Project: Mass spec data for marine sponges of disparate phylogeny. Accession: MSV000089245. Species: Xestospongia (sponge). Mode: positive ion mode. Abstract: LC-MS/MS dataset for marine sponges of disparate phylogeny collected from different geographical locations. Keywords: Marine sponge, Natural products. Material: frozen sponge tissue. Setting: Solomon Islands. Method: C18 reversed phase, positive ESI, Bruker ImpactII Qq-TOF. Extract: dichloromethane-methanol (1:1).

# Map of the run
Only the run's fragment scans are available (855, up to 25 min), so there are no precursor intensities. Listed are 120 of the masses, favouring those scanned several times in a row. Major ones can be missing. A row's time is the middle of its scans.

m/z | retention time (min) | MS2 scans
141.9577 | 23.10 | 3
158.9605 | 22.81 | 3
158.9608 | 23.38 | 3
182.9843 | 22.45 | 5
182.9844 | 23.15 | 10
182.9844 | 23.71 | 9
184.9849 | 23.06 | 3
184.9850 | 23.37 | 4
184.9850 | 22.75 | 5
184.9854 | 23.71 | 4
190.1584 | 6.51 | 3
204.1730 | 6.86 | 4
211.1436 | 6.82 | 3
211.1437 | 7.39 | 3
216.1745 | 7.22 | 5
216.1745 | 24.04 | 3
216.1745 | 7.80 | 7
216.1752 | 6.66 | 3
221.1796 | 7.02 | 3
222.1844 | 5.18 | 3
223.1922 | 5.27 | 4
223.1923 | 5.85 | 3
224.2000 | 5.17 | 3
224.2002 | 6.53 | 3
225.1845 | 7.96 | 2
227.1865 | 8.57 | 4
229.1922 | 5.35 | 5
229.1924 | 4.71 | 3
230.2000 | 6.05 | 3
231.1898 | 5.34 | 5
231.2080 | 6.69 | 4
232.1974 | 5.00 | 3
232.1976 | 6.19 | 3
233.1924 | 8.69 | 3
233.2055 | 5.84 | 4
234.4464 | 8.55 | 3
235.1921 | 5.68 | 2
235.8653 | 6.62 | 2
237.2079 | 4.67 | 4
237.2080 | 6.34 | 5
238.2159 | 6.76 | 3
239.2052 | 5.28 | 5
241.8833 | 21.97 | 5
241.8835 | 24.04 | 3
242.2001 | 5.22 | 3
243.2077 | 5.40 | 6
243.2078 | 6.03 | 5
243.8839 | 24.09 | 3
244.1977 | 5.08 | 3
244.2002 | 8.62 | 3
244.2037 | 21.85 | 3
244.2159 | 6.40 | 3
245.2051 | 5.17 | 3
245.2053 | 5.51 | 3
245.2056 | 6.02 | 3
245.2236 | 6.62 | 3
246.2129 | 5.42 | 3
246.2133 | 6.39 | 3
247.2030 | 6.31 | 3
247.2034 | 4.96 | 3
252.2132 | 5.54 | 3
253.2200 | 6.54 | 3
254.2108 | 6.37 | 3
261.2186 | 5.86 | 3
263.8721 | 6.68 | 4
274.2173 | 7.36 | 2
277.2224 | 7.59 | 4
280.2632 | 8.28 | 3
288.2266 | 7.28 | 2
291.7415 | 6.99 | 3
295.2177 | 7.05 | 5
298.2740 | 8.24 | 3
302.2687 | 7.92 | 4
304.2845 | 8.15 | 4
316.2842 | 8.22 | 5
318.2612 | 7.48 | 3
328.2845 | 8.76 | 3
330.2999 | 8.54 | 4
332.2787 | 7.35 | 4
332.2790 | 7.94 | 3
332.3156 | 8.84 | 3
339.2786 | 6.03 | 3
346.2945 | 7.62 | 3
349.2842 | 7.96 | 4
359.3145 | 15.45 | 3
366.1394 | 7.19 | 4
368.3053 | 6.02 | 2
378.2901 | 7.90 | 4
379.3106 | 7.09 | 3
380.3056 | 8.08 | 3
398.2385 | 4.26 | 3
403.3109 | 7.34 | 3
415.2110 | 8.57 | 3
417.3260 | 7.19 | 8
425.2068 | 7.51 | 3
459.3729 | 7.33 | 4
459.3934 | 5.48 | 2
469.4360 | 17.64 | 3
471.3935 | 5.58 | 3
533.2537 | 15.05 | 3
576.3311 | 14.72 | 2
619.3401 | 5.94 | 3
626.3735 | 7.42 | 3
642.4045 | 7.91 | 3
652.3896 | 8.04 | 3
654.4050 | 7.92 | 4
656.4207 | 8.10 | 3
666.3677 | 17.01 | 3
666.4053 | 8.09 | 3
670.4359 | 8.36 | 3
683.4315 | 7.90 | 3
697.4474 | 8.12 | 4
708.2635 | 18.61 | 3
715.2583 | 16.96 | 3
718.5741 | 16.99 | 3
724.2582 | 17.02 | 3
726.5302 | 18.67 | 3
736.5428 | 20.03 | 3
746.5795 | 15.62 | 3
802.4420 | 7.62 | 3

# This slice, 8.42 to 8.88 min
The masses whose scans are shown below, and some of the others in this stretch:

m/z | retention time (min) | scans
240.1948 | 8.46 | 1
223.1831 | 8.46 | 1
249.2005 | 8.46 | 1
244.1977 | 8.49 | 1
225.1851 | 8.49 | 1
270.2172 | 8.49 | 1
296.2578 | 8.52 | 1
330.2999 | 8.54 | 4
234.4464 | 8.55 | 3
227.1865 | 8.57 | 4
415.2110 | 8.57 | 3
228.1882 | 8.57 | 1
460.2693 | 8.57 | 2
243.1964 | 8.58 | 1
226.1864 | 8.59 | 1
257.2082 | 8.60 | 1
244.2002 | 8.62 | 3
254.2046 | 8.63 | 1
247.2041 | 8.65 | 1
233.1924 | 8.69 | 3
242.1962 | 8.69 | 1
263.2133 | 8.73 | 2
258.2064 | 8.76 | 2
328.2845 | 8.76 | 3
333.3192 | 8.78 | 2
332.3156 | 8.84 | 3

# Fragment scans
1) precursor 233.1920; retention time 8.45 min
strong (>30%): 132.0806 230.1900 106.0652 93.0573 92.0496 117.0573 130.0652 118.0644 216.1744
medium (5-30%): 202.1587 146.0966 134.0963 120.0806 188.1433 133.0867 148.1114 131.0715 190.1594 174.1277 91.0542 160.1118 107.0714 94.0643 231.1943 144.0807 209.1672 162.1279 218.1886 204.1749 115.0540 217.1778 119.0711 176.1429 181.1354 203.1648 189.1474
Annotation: Unknown.

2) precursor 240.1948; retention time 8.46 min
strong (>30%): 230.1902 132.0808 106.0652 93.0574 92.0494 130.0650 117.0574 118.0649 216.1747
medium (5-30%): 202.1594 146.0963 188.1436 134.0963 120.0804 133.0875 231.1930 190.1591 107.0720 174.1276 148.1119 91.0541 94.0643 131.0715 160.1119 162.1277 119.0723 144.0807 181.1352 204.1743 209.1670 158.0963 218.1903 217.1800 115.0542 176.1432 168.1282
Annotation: No annotation.

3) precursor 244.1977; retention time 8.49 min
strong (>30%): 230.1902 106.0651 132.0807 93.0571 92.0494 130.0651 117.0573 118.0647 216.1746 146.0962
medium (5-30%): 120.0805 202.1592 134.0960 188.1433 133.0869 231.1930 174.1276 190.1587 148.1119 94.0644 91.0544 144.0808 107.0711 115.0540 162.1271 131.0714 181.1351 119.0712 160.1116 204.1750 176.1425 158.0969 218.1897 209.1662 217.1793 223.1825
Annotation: Unassigned.

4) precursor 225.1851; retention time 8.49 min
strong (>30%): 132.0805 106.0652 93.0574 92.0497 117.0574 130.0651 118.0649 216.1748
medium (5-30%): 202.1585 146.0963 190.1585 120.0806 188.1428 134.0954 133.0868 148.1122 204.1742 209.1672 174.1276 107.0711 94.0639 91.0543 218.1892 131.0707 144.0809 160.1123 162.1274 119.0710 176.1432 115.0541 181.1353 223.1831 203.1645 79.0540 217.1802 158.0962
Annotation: By mass alone: 79.0540 C6H7+.

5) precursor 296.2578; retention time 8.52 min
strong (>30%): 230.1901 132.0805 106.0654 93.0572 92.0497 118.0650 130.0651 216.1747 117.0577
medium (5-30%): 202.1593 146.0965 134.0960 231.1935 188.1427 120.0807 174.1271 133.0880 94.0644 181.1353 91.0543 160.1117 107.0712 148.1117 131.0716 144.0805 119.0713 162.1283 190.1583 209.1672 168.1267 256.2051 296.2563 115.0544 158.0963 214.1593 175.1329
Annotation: Best ion formula, uncertain: C18H34NO2+.
Assigned peaks:
- 296.2563 precursor
- 118.0650 C8H8N+
- 115.0544 C9H7+
- 106.0654 C7H8N+
- 94.0644 C6H8N+
- 92.0497 C6H6N+
- 91.0543 C7H7+

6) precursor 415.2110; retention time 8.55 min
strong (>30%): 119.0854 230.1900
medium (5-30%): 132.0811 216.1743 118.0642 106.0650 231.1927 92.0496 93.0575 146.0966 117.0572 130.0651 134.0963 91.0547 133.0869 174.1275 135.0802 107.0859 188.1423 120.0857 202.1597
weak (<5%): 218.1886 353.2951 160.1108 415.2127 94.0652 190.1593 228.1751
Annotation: Best ion formula, uncertain: C24H31O6+. Much of the strong signal is not assigned to this ion.

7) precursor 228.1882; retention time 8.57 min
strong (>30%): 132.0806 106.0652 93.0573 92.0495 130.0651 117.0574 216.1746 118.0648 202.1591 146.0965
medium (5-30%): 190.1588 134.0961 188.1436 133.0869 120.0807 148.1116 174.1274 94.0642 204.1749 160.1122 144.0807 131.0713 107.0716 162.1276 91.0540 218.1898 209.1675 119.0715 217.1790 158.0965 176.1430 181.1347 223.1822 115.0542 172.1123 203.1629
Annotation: Unassigned.

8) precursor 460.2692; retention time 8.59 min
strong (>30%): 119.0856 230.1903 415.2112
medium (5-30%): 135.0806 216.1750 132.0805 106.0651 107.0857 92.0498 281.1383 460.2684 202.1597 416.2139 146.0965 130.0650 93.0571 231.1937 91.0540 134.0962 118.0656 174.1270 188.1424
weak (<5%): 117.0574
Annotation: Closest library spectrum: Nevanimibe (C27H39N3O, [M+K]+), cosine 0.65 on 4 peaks; too weak to name it. Candidate ion formulas, none certain: C26H38NO6+ 0.48. Precursor loses C2H7N to 415.2112. By mass alone: 130.0650 C9H8N+, 119.0856 C9H11+, 118.0656 C8H8N+, 107.0857 C8H11+, 106.0651 C7H8N+, 92.0498 C6H6N+, 91.0540 C7H7+.

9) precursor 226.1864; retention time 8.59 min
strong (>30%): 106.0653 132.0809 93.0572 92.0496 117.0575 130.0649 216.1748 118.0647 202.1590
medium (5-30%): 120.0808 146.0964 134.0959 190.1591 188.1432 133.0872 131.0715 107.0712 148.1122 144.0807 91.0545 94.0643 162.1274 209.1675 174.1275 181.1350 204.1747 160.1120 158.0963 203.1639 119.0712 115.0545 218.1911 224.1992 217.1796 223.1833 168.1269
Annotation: No confident match or formula.

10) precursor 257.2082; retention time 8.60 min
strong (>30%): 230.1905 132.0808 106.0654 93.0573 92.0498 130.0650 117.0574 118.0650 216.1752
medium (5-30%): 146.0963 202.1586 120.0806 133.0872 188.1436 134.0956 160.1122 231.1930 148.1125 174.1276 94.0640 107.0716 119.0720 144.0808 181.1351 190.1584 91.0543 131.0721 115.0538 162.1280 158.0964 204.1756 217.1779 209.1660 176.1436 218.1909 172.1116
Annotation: Not annotated.

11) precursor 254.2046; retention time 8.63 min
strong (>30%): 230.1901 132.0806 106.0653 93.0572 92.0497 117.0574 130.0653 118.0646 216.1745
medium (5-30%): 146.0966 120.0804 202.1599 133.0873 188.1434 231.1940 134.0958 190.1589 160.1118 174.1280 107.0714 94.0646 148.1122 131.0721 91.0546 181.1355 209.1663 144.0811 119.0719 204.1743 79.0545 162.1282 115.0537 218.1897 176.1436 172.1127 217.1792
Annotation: Unknown.

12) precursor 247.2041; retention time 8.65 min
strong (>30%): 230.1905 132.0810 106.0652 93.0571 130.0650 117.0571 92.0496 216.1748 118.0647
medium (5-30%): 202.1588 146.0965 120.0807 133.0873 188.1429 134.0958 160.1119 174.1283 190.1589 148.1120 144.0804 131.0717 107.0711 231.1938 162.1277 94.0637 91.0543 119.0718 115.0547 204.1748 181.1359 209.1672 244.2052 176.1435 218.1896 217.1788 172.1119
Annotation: By mass alone: 91.0543 C7H7+.

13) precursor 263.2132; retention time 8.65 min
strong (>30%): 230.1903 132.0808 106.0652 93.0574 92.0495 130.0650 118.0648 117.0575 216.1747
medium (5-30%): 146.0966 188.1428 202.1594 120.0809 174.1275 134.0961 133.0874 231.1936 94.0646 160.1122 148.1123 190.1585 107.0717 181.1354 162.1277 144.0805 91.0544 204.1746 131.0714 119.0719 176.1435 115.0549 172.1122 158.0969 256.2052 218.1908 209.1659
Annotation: Candidate ion formulas, none certain: C16H27N2O+ 0.13. By mass alone: 118.0648 C8H8N+, 106.0652 C7H8N+, 92.0495 C6H6N+, 91.0544 C7H7+.

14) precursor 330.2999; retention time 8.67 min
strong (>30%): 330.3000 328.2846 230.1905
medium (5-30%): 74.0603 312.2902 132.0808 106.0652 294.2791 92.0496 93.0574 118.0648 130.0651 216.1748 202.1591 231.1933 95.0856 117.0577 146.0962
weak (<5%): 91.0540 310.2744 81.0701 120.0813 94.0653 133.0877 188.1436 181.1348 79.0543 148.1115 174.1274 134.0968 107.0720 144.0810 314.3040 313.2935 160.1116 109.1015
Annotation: Best ion formula, uncertain: C19H40NO3+.

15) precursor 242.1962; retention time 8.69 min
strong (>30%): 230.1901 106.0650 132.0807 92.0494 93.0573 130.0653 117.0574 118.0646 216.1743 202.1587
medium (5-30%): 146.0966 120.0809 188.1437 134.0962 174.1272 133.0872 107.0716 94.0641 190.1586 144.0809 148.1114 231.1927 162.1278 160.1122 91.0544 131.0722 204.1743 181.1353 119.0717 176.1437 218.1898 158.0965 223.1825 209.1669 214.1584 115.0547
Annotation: Unknown.

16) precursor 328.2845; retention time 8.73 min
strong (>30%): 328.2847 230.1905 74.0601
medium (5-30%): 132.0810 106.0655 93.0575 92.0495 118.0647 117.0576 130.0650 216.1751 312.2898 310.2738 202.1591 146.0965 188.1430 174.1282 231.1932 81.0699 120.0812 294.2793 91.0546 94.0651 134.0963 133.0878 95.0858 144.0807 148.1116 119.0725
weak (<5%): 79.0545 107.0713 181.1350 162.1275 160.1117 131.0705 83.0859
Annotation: Best ion formula, uncertain: C19H38NO3+.
Assigned peaks:
- 328.2847 precursor
- 310.2738 C19H36NO2+
- 118.0647 C8H8N+
- 106.0655 C7H8N+
- 95.0858 C7H11+
- 94.0651 C6H8N+
- 92.0495 C6H6N+
- 91.0546 C7H7+
- 83.0859 C6H11+
- 81.0699 C6H9+
- 79.0545 C6H7+
- 74.0601 C3H8NO+

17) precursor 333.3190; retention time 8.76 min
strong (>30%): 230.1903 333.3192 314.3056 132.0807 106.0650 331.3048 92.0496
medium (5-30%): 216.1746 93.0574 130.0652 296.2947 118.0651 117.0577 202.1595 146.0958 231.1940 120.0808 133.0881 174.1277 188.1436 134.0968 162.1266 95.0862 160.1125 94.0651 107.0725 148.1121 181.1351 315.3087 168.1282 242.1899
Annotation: By mass alone: 130.0652 C9H8N+, 118.0651 C8H8N+, 106.0650 C7H8N+, 95.0862 C7H11+, 94.0651 C6H8N+, 92.0496 C6H6N+. Commonly read as 130.0652 (indole methylene), though other structures fit.

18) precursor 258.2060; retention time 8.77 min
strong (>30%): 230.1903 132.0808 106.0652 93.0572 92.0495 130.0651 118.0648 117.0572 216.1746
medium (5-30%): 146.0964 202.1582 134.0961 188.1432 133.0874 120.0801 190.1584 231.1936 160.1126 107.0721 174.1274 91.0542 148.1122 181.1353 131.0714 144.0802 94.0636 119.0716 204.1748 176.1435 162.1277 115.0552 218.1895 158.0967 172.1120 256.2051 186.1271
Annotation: No annotation.

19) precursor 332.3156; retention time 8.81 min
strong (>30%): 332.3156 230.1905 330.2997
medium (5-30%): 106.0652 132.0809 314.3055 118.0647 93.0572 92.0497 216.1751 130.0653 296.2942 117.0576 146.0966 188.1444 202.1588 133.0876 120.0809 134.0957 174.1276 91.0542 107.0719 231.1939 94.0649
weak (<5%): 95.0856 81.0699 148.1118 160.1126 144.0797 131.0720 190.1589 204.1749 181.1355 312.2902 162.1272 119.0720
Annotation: Best ion formula, uncertain: C19H42NO3+. This scan alone may not settle the call.

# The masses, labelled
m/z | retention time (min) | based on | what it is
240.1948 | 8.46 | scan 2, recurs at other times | unknown (perhaps background, or a peak's tail)
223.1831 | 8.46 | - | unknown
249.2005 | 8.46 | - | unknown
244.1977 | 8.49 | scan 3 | unknown
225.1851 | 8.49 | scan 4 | unknown
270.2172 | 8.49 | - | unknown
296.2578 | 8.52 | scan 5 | tentatively C18H34NO2+
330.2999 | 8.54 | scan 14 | tentatively C19H40NO3+
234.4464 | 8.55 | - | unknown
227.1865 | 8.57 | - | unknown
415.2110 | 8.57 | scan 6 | tentatively C24H31O6+ (the spectrum may be mixed)
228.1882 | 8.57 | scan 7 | unknown
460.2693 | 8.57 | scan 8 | unknown
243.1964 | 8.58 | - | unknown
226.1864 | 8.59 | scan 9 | unknown
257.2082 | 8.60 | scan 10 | unknown
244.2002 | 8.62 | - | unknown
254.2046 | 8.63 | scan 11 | unknown
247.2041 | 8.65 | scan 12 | unknown
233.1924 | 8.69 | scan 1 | unknown
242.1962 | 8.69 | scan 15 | unknown
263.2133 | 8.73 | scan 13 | unknown
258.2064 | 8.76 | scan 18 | unknown
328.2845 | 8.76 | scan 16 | tentatively C19H38NO3+
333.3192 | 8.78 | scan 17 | unknown
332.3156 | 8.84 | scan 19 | tentatively C19H42NO3+